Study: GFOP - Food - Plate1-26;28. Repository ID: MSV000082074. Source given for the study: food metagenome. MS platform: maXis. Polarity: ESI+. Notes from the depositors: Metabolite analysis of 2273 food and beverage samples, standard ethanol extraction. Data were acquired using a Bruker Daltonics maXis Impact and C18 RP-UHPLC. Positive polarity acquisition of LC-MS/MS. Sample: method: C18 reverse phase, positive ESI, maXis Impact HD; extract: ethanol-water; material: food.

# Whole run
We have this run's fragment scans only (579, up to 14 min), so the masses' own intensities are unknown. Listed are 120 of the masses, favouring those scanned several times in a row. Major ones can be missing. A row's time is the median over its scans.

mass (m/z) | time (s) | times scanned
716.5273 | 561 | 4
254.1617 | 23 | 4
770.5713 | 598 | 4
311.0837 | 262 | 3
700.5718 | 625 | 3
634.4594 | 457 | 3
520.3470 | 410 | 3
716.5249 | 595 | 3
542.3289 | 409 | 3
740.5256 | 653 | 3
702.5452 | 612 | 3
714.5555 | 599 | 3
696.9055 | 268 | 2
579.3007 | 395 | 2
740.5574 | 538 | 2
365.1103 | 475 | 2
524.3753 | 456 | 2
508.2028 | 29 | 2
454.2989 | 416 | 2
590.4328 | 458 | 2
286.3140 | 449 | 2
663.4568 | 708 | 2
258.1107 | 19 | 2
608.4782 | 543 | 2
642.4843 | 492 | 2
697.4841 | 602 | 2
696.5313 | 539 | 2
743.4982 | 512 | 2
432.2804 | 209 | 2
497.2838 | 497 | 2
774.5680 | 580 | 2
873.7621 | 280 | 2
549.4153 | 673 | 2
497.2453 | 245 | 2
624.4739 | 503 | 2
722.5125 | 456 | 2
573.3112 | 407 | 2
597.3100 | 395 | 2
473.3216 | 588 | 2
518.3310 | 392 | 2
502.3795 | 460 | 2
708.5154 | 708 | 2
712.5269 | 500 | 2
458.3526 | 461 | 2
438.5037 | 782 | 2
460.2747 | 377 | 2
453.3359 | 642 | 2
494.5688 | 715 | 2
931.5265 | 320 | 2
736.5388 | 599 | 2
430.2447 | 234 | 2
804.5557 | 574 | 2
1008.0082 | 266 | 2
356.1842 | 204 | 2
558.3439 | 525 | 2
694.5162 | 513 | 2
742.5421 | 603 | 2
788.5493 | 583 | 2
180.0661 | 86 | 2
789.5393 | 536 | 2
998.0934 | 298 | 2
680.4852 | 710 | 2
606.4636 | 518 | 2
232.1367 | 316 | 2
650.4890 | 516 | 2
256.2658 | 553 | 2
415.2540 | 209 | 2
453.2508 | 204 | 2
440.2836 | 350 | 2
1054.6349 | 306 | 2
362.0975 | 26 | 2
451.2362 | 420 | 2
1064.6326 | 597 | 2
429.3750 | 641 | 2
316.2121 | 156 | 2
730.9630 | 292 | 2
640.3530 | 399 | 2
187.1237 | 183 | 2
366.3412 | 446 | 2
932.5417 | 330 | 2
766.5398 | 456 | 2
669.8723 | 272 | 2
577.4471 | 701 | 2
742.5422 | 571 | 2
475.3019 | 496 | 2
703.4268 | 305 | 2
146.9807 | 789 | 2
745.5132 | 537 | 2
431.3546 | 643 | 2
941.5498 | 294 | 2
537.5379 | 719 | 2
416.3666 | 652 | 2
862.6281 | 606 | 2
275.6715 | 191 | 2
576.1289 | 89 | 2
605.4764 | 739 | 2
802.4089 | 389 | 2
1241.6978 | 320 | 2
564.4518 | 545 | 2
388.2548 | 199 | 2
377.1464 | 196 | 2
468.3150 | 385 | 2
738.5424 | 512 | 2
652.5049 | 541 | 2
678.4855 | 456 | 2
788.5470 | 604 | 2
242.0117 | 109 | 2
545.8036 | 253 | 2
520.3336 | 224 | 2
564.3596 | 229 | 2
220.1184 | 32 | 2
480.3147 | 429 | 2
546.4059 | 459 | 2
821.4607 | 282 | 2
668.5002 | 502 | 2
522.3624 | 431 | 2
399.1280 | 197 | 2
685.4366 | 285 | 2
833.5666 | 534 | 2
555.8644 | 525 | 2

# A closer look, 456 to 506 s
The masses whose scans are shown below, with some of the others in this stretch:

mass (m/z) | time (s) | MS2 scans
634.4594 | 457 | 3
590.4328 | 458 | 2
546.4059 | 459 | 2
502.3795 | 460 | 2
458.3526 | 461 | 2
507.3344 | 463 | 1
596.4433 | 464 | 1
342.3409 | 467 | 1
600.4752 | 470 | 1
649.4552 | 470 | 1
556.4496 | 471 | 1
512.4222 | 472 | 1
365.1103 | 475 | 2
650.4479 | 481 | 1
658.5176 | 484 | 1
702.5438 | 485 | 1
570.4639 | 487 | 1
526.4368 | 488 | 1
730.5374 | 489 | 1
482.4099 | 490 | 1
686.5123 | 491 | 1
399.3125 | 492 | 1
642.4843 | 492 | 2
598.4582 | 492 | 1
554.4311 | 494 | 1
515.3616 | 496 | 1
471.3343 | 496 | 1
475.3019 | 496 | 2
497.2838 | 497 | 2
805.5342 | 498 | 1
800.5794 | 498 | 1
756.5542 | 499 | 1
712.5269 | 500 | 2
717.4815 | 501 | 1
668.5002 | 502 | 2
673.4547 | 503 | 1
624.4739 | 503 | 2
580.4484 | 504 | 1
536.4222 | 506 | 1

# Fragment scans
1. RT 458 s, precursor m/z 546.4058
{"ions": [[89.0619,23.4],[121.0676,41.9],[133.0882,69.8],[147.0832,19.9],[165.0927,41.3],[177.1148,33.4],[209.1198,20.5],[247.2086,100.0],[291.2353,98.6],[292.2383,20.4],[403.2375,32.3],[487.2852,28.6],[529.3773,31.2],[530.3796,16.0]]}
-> The ion is C29H56NO8+.

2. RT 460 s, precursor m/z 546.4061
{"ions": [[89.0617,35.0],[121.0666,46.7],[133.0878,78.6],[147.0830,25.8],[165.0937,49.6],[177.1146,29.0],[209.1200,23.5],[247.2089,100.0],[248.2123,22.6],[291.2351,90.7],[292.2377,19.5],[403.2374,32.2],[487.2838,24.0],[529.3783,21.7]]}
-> The ion is C29H56NO8+.

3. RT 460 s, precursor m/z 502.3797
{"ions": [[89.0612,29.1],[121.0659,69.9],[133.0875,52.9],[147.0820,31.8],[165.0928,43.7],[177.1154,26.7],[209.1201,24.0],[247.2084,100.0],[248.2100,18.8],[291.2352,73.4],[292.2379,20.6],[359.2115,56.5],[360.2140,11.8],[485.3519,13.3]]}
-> Losses from the precursor: NH3 to 485.3519. Fragments with one fitting formula: 89.0612 C4H9O2+.

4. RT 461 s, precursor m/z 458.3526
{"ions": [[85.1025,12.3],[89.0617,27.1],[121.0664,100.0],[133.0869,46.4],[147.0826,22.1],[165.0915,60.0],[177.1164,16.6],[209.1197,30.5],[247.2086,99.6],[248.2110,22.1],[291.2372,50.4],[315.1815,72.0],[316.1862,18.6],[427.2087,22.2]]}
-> Likely formula C25H44O6 ([M+NH4]+, ion C25H48NO6+). A better scan would help confirm this.
Structure candidates for C25H44O6 [M+NH4]+, most likely first: CCCCCCC(C)(C)c1ccc(OCCOCCOCCOCCOCCO)cc1: 18% | CCCCCCCCCc1ccc(OCCOCCOCCOCCOCCO)cc1: 9% | none of these: 73%

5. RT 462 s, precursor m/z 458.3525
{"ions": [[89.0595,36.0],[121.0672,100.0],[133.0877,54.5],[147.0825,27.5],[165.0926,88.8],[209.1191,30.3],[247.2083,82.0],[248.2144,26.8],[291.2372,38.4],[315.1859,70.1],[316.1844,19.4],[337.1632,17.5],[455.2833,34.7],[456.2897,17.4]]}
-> Fragment formulas: 247.2083 C17H27O+, 209.1191 C12H17O3+, 165.0926 C10H13O2+, 147.0825 C10H11O+. The ion is C25H48NO6+.

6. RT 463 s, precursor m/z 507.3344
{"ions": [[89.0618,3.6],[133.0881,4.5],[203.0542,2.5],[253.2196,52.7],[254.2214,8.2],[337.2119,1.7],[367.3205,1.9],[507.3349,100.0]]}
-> Tentative composition C27H48NaO7+. A better scan would help confirm this.

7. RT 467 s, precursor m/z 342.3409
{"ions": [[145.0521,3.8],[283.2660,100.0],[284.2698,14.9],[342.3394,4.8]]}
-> Losses from the precursor: C3H9N to 283.2660. [M]+ of C21H44NO2; a weak lead is hexadecanoylcholine, CCCCCCCCCCCCCCCC(=O)OCC[N+](C)(C)C or something close to it. A better scan would help confirm this.

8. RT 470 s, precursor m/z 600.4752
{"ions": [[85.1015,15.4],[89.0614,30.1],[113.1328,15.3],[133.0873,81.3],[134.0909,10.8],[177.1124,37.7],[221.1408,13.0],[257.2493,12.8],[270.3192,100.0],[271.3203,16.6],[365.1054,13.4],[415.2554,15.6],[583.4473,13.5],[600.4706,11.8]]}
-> The ion is C30H66NO10+.

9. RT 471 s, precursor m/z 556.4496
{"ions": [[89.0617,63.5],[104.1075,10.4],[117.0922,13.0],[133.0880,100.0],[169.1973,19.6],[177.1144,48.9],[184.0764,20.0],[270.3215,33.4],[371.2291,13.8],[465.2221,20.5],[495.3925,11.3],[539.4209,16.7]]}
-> Losses from the precursor: NH3 to 539.4209. [M+NH4]+ of C28H58O9; probably Octaethylene glycol monododecyl ether, CCCCCCCCCCCCOCCOCCOCCOCCOCCOCCOCCOCCO or a near isomer.

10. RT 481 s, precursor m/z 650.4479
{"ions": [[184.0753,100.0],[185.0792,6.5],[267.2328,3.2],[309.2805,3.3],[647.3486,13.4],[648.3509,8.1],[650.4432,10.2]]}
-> A weak lead: PC 25:1;O, C33H64NO9P, [M+H]+.

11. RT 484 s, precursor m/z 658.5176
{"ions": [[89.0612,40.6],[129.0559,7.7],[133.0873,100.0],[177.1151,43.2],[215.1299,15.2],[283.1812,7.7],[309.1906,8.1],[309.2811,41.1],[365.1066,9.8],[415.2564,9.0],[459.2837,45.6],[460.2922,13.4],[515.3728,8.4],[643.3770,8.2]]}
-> Fragments: 459.2837 C20H43O11+, 309.2811 C20H37O2+, 133.0873 C6H13O3+. Tentative composition C33H72NO11+.

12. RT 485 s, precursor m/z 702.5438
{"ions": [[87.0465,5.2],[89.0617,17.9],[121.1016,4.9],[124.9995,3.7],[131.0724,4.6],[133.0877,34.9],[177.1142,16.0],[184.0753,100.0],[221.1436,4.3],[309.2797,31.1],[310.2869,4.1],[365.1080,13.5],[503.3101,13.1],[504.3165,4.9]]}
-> Fragment formulas: 309.2797 C20H37O2+, 121.1016 C9H13+. Precursor ion composition C39H77NO7P+; no structure assigned.

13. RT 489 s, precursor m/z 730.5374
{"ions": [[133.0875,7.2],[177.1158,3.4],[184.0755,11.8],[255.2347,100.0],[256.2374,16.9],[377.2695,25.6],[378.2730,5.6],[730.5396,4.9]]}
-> Peaks explained: 377.2695 C23H37O4+, 255.2347 C16H31O2+. [M+NH4]+ of C36H72O13; probably CCCCCCCCCCCCCC(=O)OCCOCCOCCOCCOCCOCCOCCOCCOCCOCCOCCO or a near isomer.

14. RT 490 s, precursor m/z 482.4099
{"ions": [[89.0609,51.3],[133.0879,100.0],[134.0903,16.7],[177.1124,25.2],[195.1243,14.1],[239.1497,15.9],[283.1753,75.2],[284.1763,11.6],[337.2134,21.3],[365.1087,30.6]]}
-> Likely formula C25H52O7 ([M+NH4]+, ion C25H56NO7+).
Structure candidates for C25H52O7 [M+NH4]+, most likely first: CCCCCCCCCCCCCOCCOCCOCCOCCOCCOCCO: 50% | none of these: 50%

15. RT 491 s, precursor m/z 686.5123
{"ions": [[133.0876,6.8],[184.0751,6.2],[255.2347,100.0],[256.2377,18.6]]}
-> [M+NH4]+ of C34H68O12; a weak lead is CCCCCCCCCCCCCC(=O)OCCOCCOCCOCCOCCOCCOCCOCCOCCOCCO or something close to it. A better scan would help confirm this.

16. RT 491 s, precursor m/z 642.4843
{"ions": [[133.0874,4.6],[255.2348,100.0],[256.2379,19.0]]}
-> Fragment formulas: 255.2348 C16H31O2+, 133.0874 C6H13O3+. [M+NH4]+ of C32H64O11; probably CCCCCCCCCCCCCC(=O)OCCOCCOCCOCCOCCOCCOCCOCCOCCO or a near isomer.

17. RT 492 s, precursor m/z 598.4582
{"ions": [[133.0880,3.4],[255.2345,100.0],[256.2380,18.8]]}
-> [M+NH4]+ of C30H60O10; probably CCCCCCCCCCCCCC(=O)OCCOCCOCCOCCOCCOCCOCCOCCO or a near isomer. Likely class: Fatty Acyls.

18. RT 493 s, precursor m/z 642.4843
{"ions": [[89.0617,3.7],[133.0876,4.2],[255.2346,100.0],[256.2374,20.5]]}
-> [M+NH4]+ of C32H64O11; probably CCCCCCCCCCCCCC(=O)OCCOCCOCCOCCOCCOCCOCCOCCOCCO or a near isomer. Likely class: Fatty Acyls.

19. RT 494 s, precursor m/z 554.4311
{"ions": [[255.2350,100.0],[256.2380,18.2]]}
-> [M+NH4]+ of C28H56O9; probably CCCCCCCCCCCCCC(=O)OCCOCCOCCOCCOCCOCCOCCO or a near isomer. Likely class: Fatty Acyls.

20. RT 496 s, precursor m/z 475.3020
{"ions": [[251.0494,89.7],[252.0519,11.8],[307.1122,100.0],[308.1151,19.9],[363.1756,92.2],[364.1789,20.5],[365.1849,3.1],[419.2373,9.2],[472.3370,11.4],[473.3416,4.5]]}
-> Likely formula C28H43O4P ([M+H]+, ion C28H44O4P+).

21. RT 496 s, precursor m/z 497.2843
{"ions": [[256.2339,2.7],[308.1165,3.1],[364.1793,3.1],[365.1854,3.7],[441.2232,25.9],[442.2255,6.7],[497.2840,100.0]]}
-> Appears at about the same time as scan 20, and the two masses fit one molecule, C28H43O4P, as [M+H]+ there and [M+Na]+ here. That would make the ion C28H43NaO4P+.

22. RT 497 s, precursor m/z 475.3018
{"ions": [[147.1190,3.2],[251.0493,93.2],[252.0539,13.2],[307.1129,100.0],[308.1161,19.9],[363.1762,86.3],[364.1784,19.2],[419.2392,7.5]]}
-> Assigned ions: 419.2392 C24H36O4P+, 363.1762 C20H28O4P+, 307.1129 C16H20O4P+. Likely formula C28H43O4P ([M+H]+, ion C28H44O4P+).

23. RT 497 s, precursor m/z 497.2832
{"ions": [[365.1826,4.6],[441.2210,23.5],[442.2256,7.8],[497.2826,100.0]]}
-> Elutes with scan 20, and the two masses fit one molecule, C28H43O4P, as [M+H]+ there and [M+Na]+ here. So this ion is probably C28H43NaO4P+.

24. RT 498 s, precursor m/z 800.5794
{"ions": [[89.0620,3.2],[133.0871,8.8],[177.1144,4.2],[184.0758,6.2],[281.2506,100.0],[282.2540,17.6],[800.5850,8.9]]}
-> Likely formula C40H78O14 ([M+NH4]+, ion C40H82NO14+).
Structure candidates for C40H78O14 [M+NH4]+, most likely first: CCCCCCC=CCCCCCCCC(=O)OCCOCCOCCOCCOCCOCCOCCOCCOCCOCCOCCOCCO (in silico): 13% | CCCCCCC(O)CC=CCCCCCCCC(=O)OCCOCCOCCOCCOCCOCCOCCOCCOCCOCCOCCO (in silico): 4% | none of these: 83%

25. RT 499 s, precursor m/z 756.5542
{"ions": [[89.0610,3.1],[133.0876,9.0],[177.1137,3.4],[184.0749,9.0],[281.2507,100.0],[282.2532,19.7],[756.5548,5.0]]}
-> Likely formula C38H74O13 ([M+NH4]+, ion C38H78NO13+). A better scan would help confirm this.

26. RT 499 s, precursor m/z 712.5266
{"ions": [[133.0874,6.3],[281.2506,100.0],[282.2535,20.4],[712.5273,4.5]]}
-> Likely formula C36H70O12 ([M+NH4]+, ion C36H74NO12+).
Structure candidates for C36H70O12 [M+NH4]+, most likely first: CCCCCCC=CCCCCCCCC(=O)OCCOCCOCCOCCOCCOCCOCCOCCOCCOCCO (in silico): 19% | none of these: 81%

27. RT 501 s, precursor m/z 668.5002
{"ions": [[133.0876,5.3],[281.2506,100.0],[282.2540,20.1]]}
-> Likely formula C34H66O11 ([M+NH4]+, ion C34H70NO11+). A better scan would help confirm this.

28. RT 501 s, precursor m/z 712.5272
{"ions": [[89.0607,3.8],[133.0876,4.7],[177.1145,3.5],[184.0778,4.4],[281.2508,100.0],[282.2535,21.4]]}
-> Likely formula C36H70O12 ([M+NH4]+, ion C36H74NO12+).
Structure candidates for C36H70O12 [M+NH4]+, most likely first: CCCCCCC=CCCCCCCCC(=O)OCCOCCOCCOCCOCCOCCOCCOCCOCCOCCO (in silico): 19% | none of these: 81%

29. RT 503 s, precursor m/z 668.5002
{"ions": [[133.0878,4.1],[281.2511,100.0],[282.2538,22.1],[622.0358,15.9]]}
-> Likely formula C34H66O11 ([M+NH4]+, ion C34H70NO11+). A better scan would help confirm this.

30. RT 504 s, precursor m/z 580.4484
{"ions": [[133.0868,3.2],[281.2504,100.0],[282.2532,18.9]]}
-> Likely formula C30H58O9 ([M+NH4]+, ion C30H62NO9+).
Structure candidates for C30H58O9 [M+NH4]+, most likely first: CCCCCCC=CCCCCCCCC(=O)OCCOCCOCCOCCOCCOCCOCCO (in silico): 20% | none of these: 80%

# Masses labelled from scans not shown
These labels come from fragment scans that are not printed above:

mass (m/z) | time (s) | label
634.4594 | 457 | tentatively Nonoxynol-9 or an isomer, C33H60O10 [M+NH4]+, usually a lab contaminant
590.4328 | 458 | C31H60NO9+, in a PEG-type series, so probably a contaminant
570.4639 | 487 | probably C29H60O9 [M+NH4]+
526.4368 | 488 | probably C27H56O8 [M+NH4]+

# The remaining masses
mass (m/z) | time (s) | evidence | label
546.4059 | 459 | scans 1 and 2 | C29H56NO8+, in a PEG-type series, so probably a contaminant
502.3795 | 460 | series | probably a PEG-type polymer or detergent, in a series with steps of C2H4O
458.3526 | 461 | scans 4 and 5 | probably C25H44O6 [M+NH4]+, in a PEG-type series, so probably a contaminant
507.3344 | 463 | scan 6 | tentatively C27H48NaO7+
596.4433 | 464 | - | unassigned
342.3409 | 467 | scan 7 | tentatively hexadecanoylcholine or an isomer, C21H44NO2 [M]+
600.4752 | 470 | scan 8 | C30H66NO10+
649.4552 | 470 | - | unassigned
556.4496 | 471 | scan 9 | likely Octaethylene glycol monododecyl ether or an isomer, C28H58O9 [M+NH4]+, usually a lab contaminant
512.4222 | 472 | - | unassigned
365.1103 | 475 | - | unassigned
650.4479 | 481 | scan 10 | tentatively PC 25:1;O, C33H64NO9P [M+H]+
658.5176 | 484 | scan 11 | tentatively C33H72NO11+
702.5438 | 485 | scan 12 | C39H77NO7P+
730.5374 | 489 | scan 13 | likely CCCCCCCCCCCCCC(=O)OCCOCCOCCOCCOCCOCCOCCOCCOCCOCCOCCO or an isomer, C36H72O13 [M+NH4]+, usually a lab contaminant
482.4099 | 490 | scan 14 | probably C25H52O7 [M+NH4]+
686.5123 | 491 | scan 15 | tentatively CCCCCCCCCCCCCC(=O)OCCOCCOCCOCCOCCOCCOCCOCCOCCOCCO or an isomer, C34H68O12 [M+NH4]+, usually a lab contaminant
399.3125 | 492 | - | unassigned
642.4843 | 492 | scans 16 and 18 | likely CCCCCCCCCCCCCC(=O)OCCOCCOCCOCCOCCOCCOCCOCCOCCO or an isomer, C32H64O11 [M+NH4]+, usually a lab contaminant
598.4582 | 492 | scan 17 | likely CCCCCCCCCCCCCC(=O)OCCOCCOCCOCCOCCOCCOCCOCCO or an isomer, C30H60O10 [M+NH4]+, usually a lab contaminant
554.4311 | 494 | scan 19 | likely CCCCCCCCCCCCCC(=O)OCCOCCOCCOCCOCCOCCOCCO or an isomer, C28H56O9 [M+NH4]+, usually a lab contaminant
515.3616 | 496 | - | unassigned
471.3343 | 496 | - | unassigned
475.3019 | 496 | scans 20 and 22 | probably C28H43O4P [M+H]+
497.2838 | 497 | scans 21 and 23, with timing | probably [M+Na]+ of the molecule that gives 475.3019 (C28H43O4P)
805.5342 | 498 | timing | probably [M+Na]+ of the molecule that gives 800.5794 (C40H78O14), in a PEG-type series, so probably a contaminant
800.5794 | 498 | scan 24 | probably C40H78O14 [M+NH4]+, in a PEG-type series, so probably a contaminant
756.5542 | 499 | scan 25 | probably C38H74O13 [M+NH4]+, in a PEG-type series, so probably a contaminant
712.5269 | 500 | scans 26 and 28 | probably C36H70O12 [M+NH4]+, in a PEG-type series, so probably a contaminant
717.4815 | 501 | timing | probably [M+Na]+ of the molecule that gives 712.5269 (C36H70O12), in a PEG-type series, so probably a contaminant
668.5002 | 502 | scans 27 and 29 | probably C34H66O11 [M+NH4]+, in a PEG-type series, so probably a contaminant
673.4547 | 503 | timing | probably [M+Na]+ of the molecule that gives 668.5002 (C34H66O11), in a PEG-type series, so probably a contaminant
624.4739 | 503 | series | probably a PEG-type polymer or detergent, in a series with steps of C2H4O
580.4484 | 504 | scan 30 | probably C30H58O9 [M+NH4]+, in a PEG-type series, so probably a contaminant
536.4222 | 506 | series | probably a PEG-type polymer or detergent, in a series with steps of C2H4O

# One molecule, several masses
- At 496 s, 2 masses probably come from one molecule, C28H43O4P: 475.3019 [M+H]+ and 497.2838 [M+Na]+.
- At 498 s, 2 masses probably come from one molecule, C40H78O14, in a PEG-type series, so probably a contaminant: 800.5794 [M+NH4]+ and 805.5342 [M+Na]+.
- At 500 s, 2 masses probably come from one molecule, C36H70O12, in a PEG-type series, so probably a contaminant: 712.5269 [M+NH4]+ and 717.4815 [M+Na]+.
- At 502 s, 2 masses probably come from one molecule, C34H66O11, in a PEG-type series, so probably a contaminant: 668.5002 [M+NH4]+ and 673.4547 [M+Na]+.